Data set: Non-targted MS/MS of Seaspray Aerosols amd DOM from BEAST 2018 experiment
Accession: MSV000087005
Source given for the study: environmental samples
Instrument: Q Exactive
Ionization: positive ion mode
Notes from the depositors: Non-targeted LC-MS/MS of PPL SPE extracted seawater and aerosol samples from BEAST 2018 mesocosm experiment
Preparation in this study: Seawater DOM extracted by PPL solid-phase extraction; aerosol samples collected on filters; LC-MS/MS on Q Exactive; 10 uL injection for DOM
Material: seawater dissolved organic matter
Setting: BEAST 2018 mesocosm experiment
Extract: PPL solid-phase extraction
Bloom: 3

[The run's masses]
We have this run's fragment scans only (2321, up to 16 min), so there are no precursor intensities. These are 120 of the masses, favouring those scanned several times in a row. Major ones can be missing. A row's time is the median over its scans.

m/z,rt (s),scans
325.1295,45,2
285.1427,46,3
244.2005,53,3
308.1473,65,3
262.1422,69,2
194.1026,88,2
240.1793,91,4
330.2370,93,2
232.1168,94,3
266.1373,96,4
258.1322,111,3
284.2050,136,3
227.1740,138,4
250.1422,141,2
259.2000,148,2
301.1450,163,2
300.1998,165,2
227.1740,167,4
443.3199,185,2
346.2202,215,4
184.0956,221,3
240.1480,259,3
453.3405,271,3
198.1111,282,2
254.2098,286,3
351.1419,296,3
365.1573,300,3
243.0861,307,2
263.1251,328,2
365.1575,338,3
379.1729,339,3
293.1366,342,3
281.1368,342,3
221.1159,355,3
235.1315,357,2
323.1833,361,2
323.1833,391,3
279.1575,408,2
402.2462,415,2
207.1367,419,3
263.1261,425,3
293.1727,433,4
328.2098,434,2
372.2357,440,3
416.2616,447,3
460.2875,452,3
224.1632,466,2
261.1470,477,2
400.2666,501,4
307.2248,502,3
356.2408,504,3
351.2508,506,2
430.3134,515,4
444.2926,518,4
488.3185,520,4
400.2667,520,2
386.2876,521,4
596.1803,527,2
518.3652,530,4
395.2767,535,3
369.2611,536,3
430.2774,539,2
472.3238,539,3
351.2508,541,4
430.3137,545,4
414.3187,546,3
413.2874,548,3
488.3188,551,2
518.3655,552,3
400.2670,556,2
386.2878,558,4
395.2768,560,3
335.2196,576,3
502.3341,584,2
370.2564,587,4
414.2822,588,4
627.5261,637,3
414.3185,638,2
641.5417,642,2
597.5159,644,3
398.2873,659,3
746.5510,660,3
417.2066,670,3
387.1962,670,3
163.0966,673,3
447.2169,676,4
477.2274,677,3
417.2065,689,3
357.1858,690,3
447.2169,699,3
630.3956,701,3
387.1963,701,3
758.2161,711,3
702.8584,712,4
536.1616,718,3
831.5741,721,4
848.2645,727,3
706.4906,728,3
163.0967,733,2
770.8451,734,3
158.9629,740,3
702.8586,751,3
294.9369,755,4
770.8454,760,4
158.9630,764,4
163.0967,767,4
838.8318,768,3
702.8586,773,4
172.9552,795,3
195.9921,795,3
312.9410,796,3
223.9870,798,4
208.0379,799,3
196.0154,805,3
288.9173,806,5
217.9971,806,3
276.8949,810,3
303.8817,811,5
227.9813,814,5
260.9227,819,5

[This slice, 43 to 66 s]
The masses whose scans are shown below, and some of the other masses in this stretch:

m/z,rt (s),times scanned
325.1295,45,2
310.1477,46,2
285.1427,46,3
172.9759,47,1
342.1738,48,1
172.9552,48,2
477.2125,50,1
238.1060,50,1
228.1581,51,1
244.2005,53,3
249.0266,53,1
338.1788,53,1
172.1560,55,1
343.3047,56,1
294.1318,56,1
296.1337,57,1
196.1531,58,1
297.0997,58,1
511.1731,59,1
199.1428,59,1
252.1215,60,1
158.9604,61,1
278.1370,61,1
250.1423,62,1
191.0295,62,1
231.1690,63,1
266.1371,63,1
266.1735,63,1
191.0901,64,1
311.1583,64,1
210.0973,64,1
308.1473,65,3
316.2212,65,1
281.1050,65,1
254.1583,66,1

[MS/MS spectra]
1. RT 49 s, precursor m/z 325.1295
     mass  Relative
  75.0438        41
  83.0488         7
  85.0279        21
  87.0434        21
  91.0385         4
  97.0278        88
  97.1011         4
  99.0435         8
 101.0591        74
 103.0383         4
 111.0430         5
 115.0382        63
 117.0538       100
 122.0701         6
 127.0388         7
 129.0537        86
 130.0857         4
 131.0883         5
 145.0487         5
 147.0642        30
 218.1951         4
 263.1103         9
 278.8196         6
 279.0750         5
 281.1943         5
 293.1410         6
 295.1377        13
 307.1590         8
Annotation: Formula candidates: C13H25O7S+, score 0.78. The first would be C13H24O7S as [M+H]+. Under C13H25O7S+: assigned ions: 263.1103 C11H19O7+, 147.0642 C6H11O4+, 145.0487 C6H9O4+, 131.0883 C7H15S+, 129.0537 C6H9O3+, 127.0388 C6H7O3+, 117.0538 C5H9O3+, 115.0382 C5H7O3+, 111.0430 C6H7O2+, 101.0591 C5H9O2+, 99.0435 C5H7O2+, 97.0278 C5H5O2+, 87.0434 C4H7O2+, 85.0279 C4H5O2+, 83.0488 C5H7O+, 75.0438 C3H7O2+.

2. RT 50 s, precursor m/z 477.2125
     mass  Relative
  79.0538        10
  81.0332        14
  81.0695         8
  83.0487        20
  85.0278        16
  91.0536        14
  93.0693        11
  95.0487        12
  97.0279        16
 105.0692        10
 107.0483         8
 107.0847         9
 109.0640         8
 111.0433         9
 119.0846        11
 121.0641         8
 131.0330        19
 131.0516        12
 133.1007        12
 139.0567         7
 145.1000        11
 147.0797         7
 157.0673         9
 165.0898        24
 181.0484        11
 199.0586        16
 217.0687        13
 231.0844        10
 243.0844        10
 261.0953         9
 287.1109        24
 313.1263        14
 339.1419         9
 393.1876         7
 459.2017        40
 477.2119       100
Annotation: Mass differences fit H2O to 459.2017. Low-mass fragments fit 165.0898 C10H13O2+, 145.1000 C11H13+, 133.1007 C10H13+, 131.0330 C5H7O4+, 121.0641 C8H9O+, 119.0846 C9H11+, 111.0433 C6H7O2+, 109.0640 C7H9O+, 107.0847 C8H11+, 107.0483 C7H7O+, 105.0692 C8H9+, 97.0279 C5H5O2+, 95.0487 C6H7O+, 93.0693 C7H9+, 91.0536 C7H7+, 85.0278 C4H5O2+, 83.0487 C5H7O+, 81.0695 C6H9+, 81.0332 C5H5O+, 79.0538 C6H7+. Often a marker: 91.0536 (benzyl or tropylium); isomers are possible. Formula candidates: C22H39O7P2+, score 0.39; C22H37O9S+, score 0.12.

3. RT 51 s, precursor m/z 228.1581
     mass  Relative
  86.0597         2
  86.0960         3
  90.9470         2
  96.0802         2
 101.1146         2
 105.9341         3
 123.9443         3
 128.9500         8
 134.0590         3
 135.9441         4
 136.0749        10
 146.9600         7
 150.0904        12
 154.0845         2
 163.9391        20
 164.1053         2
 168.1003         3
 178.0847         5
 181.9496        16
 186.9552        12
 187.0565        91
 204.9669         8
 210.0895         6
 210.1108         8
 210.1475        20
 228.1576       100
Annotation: Ion formula probably C12H22NO3+. The call may need more than this one scan.

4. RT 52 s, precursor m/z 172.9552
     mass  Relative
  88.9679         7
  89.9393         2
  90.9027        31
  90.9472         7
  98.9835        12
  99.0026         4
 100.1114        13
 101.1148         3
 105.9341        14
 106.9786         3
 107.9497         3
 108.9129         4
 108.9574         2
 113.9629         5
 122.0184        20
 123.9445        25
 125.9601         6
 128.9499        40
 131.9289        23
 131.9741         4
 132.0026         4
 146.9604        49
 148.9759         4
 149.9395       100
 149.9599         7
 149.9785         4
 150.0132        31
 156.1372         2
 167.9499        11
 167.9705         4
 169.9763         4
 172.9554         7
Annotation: Likely inorganic or metal-containing ion.

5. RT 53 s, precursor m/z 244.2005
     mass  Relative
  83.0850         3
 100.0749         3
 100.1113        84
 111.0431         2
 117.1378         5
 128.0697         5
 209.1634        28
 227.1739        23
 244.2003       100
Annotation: Tentatively N'-(6-aminohexyl)hexanediamide, NCCCCCCNC(=O)CCCCC(N)=O (C12H25N3O2, [M+H]+).
Annotated peaks:
244.2003 precursor
227.1739 C12H23N2O2+
209.1634 C12H21N2O+
128.0697 C6H10NO2+
117.1378 C6H17N2+
100.1113 C6H14N+
Ranked candidates for C12H25N3O2 [M+H]+:
N'-(6-aminohexyl)hexanediamide, NCCCCCCNC(=O)CCCCC(N)=O 0.52
something else 0.48

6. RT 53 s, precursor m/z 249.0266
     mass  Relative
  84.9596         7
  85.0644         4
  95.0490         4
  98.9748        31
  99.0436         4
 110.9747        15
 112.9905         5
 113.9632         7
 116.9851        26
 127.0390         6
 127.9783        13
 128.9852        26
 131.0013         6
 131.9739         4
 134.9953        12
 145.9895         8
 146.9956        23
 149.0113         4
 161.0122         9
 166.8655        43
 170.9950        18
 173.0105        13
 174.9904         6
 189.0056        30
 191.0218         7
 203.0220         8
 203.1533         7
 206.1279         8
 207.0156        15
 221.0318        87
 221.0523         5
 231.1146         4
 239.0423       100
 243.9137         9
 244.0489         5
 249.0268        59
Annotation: Reads as calcium adduct ion (CaC7H13O7+).

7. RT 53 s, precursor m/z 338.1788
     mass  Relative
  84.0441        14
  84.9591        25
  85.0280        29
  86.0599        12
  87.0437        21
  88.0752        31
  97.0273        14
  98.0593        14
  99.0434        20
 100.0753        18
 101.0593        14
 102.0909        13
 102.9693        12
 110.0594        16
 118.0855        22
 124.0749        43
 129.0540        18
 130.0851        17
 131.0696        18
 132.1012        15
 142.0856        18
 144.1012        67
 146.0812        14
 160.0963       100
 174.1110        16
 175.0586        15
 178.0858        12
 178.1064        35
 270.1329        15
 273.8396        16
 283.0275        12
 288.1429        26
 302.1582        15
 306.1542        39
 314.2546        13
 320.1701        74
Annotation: Ion C14H28NO8+, likely [M+H]+ of C14H27NO8; structure open. A better scan would help confirm this.
Annotated peaks:
302.1582 C14H24NO6+
288.1429 C13H22NO6+
178.1064 C7H16NO4+
178.0858 C10H12NO2+
175.0586 C7H11O5+
174.1110 C8H16NO3+
160.0963 C7H14NO3+
146.0812 C6H12NO3+
144.1012 C7H14NO2+
142.0856 C7H12NO2+
132.1012 C6H14NO2+
131.0696 C6H11O3+
130.0851 C6H12NO2+
129.0540 C6H9O3+
124.0749 C7H10NO+
118.0855 C5H12NO2+
110.0594 C6H8NO+
102.0909 C5H12NO+
101.0593 C5H9O2+
100.0753 C5H10NO+
99.0434 C5H7O2+
98.0593 C5H8NO+
97.0273 C5H5O2+
88.0752 C4H10NO+
87.0437 C4H7O2+
86.0599 C4H8NO+
85.0280 C4H5O2+
84.0441 C4H6NO+

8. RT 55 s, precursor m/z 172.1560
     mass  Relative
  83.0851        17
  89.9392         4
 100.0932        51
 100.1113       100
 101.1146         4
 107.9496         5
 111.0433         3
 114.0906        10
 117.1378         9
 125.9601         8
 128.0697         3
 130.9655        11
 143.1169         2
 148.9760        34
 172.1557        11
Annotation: Low-mass fragments fit 117.1378 C6H17N2+, 114.0906 C6H12NO+, 100.1113 C6H14N+.

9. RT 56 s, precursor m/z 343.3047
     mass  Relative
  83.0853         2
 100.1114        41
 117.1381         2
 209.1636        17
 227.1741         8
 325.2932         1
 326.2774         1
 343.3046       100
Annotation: Tentatively N,N'-bis(6-aminohexyl)hexanediamide, NCCCCCCNC(=O)CCCCC(=O)NCCCCCCN (C18H38N4O2, [M+H]+).
Annotated peaks:
343.3046 precursor
227.1741 C12H23N2O2+
117.1381 C6H17N2+
100.1114 C6H14N+
83.0853 C6H11+
Ranked candidates for C18H38N4O2 [M+H]+:
N,N'-bis(6-aminohexyl)hexanediamide, NCCCCCCNC(=O)CCCCC(=O)NCCCCCCN 0.58
something else 0.42

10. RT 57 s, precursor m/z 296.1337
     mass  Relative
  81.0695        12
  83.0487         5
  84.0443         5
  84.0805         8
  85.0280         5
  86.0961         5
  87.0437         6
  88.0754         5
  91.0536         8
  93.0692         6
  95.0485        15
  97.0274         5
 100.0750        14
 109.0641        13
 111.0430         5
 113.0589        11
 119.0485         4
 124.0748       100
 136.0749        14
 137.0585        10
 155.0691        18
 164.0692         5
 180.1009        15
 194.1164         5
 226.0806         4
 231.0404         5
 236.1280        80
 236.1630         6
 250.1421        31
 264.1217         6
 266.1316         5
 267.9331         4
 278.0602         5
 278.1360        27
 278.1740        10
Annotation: Low-mass fragments fit 113.0589 C6H9O2+, 100.0750 C5H10NO+, 95.0485 C6H7O+, 93.0692 C7H9+, 91.0536 C7H7+, 87.0437 C4H7O2+, 84.0805 C5H10N+, 84.0443 C4H6NO+, 81.0695 C6H9+.

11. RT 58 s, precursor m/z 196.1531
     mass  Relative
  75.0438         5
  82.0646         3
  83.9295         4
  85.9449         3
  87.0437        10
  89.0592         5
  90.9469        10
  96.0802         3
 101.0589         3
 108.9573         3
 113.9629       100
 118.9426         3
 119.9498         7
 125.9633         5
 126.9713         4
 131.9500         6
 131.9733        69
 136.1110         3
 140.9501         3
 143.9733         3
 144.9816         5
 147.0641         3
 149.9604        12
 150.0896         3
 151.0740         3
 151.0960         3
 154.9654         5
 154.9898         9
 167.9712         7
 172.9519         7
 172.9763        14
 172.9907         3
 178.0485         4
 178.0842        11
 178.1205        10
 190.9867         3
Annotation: Ion formula probably C8H22NO4+. The call may need more than this one scan.

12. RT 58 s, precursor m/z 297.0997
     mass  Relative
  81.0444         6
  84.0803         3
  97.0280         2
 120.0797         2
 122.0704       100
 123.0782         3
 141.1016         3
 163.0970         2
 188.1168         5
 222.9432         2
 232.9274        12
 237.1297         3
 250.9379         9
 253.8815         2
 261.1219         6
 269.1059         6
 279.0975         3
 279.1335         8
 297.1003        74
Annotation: Ion formula probably C12H17N4O3S+. A better scan would help confirm this.
Annotated peaks:
297.1003 precursor
188.1168 C11H14N3+
122.0704 C6H8N3+
81.0444 C4H5N2+

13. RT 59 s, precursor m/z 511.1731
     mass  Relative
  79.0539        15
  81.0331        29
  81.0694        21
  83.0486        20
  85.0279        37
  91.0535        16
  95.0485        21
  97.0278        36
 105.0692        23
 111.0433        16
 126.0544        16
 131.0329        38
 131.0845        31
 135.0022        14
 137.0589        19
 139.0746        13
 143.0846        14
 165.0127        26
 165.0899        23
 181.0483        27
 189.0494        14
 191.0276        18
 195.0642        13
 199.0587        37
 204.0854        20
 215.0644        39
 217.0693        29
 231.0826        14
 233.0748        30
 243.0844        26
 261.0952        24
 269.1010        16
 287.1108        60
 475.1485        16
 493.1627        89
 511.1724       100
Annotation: Mass differences fit H2O to 493.1627. Formula candidates: C19H31N2O14+, score 0.87. Under C19H31N2O14+: fragment formulas: 493.1627 C19H29N2O13+, 287.1108 C13H19O7+, 269.1010 C13H17O6+, 261.0952 C11H17O7+, 243.0844 C11H15O6+, 233.0748 C8H13N2O6+, 217.0693 C9H13O6+, 215.0644 C8H11N2O5+, 204.0854 C8H14NO5+, 199.0587 C9H11O5+, 195.0642 C10H11O4+, 191.0276 C5H7N2O6+, 189.0494 C6H9N2O5+, 181.0483 C9H9O4+, 165.0899 C10H13O2+, 165.0127 C3H5N2O6+, 143.0846 C11H11+, 139.0746 C8H11O2+, 137.0589 C8H9O2+, 135.0022 C2H3N2O5+, 131.0845 C10H11+, 131.0329 C5H7O4+, 126.0544 C6H8NO2+, 111.0433 C6H7O2+, 105.0692 C8H9+, 97.0278 C5H5O2+, 95.0485 C6H7O+, 91.0535 C7H7+, 85.0279 C4H5O2+, 83.0486 C5H7O+, 81.0694 C6H9+, 81.0331 C5H5O+, 79.0539 C6H7+.

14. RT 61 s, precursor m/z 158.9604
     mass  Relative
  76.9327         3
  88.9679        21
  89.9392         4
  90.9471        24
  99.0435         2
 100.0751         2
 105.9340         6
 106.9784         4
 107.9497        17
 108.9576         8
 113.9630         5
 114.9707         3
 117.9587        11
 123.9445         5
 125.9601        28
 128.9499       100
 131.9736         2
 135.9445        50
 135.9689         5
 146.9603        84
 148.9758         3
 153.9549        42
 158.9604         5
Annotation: Likely inorganic or metal-containing ion.

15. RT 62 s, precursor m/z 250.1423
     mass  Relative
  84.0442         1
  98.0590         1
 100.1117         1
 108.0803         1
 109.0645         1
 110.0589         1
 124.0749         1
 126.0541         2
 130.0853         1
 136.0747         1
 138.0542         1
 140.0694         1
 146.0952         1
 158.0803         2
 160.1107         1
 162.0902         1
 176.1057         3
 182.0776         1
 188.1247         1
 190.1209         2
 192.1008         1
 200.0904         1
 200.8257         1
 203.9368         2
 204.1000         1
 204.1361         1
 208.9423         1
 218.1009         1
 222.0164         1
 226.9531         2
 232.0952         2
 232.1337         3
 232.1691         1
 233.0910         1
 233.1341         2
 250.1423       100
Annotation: Ion formula probably C14H20NO3+.
Annotated peaks:
250.1423 precursor
204.1361 C13H18NO+
204.1000 C12H14NO2+
192.1008 C11H14NO2+
190.1209 C12H16NO+
176.1057 C11H14NO+
162.0902 C10H12NO+
160.1107 C11H14N+
158.0803 C7H12NO3+
146.0952 C10H12N+
140.0694 C7H10NO2+
138.0542 C7H8NO2+
136.0747 C8H10NO+
130.0853 C6H12NO2+
126.0541 C6H8NO2+
124.0749 C7H10NO+
110.0589 C6H8NO+
109.0645 C7H9O+
108.0803 C7H10N+
100.1117 C6H14N+
98.0590 C5H8NO+
84.0442 C4H6NO+

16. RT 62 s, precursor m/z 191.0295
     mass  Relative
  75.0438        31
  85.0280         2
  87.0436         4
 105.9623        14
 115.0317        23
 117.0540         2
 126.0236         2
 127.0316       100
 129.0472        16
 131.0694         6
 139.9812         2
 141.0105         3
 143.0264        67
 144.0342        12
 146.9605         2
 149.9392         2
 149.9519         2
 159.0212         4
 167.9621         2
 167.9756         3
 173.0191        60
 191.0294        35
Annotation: Ion C6H11N2OS2+, likely [M+H]+ of C6H10N2OS2; structure open.
Annotated peaks:
191.0294 precursor
173.0191 C6H9N2S2+
143.0264 C5H7N2OS+
129.0472 C5H9N2S+
127.0316 C5H7N2S+
115.0317 C4H7N2S+

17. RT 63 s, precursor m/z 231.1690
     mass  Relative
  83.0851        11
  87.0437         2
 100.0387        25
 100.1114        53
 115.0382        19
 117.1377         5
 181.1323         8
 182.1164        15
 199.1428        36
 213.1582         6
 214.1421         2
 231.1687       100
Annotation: Tentatively methyl 4-(6-aminohexylamino)-4-oxobutanoate, COC(=O)CCC(=O)NCCCCCCN (C11H22N2O3, [M+H]+). Likely class: Fatty Acyls.
Annotated peaks:
231.1687 precursor
214.1421 C11H20NO3+
213.1582 C11H21N2O2+
199.1428 C10H19N2O2+
182.1164 C10H16NO2+
181.1323 C10H17N2O+
117.1377 C6H17N2+
115.0382 C5H7O3+
100.1114 C6H14N+
100.0387 C4H6NO2+
83.0851 C6H11+
Ranked candidates for C11H22N2O3 [M+H]+:
methyl 4-(6-aminohexylamino)-4-oxobutanoate, COC(=O)CCC(=O)NCCCCCCN 0.56
5-(6-aminohexylamino)-5-oxopentanoic acid, NCCCCCCNC(=O)CCCC(=O)O 0.06
something else 0.38

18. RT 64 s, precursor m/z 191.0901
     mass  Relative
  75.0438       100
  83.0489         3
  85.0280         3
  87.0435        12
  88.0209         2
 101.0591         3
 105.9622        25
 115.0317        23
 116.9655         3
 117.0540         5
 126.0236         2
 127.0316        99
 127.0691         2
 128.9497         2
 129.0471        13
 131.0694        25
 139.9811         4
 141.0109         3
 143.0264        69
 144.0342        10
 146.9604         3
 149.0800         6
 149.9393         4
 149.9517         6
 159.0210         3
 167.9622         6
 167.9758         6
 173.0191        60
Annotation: Ion formula probably C8H15O5+. Some main peaks are unassigned, so the spectrum may be mixed.

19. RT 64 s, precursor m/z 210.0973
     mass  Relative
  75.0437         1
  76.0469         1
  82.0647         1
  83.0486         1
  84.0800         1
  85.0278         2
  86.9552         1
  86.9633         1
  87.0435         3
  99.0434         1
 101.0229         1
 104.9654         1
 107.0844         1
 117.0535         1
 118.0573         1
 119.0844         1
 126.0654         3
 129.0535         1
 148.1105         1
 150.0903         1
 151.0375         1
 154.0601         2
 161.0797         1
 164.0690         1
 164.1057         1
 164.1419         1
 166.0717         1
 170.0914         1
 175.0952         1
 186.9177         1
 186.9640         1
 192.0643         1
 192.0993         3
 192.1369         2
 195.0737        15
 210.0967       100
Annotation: Ion C8H12N5O2+, likely [M+H]+ of C8H11N5O2; structure open.
Annotated peaks:
210.0967 precursor
195.0737 C7H9N5O2+•
166.0717 C6H8N5O+
154.0601 C6H8N3O2+
126.0654 C5H8N3O+
99.0434 C5H7O2+
87.0435 C4H7O2+
85.0278 C4H5O2+
84.0800 C5H10N+
83.0486 C5H7O+
82.0647 C5H8N+
75.0437 C3H7O2+
Ranked candidates for C8H11N5O2 [M+H]+:
8-hydroxy-6-imino-1,3,9-trimethylpurin-2-one, Cn1c(=N)c2nc(O)n(C)c2n(C)c1=O 0.08
2-amino-6-methoxy-7,9-dimethylpurin-8-one, COc1nc(N)nc2c1n(C)c(=O)n2C 0.06
8-Aminocaffeine, Cn1c(=O)c2c(nc(N)n2C)n(C)c1=O 0.04
Cn1c(=O)c2c(nc(O)n2C)n(C)c1=N (in silico) 0.03
something else 0.79

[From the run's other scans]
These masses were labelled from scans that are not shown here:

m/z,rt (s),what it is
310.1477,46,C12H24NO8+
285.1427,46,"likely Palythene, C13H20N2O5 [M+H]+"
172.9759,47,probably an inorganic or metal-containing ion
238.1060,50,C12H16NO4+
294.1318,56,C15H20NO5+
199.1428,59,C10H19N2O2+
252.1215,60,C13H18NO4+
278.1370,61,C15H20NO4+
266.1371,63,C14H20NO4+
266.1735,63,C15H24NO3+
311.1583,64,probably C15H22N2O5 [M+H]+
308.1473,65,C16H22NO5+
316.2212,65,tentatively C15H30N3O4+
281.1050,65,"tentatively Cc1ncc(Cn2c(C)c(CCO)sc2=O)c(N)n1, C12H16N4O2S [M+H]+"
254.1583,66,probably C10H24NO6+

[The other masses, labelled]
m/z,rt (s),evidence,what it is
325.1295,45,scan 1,unknown
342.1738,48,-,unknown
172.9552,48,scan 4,probably an inorganic or metal-containing ion
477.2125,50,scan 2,unknown
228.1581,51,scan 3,tentatively C12H22NO3+
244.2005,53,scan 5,"tentatively N'-(6-aminohexyl)hexanediamide, C12H25N3O2 [M+H]+, usually a lab contaminant"
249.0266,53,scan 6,probably a calcium adduct ion
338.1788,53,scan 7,probably C14H27NO8 [M+H]+
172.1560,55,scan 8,unknown
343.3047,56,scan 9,"tentatively N,N'-bis(6-aminohexyl)hexanediamide, C18H38N4O2 [M+H]+, usually a lab contaminant"
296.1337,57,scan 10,unknown
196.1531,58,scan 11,tentatively C8H22NO4+
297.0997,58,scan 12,tentatively C12H17N4O3S+
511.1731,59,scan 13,unknown
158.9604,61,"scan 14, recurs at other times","probably an inorganic or metal-containing ion (perhaps background, or a peak's tail)"
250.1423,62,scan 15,tentatively C14H20NO3+
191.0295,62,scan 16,probably C6H10N2OS2 [M+H]+
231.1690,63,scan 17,"tentatively methyl 4-(6-aminohexylamino)-4-oxobutanoate, C11H22N2O3 [M+H]+, usually a lab contaminant"
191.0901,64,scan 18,tentatively C8H15O5+ (the spectrum may be mixed)
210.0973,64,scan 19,probably C8H11N5O2 [M+H]+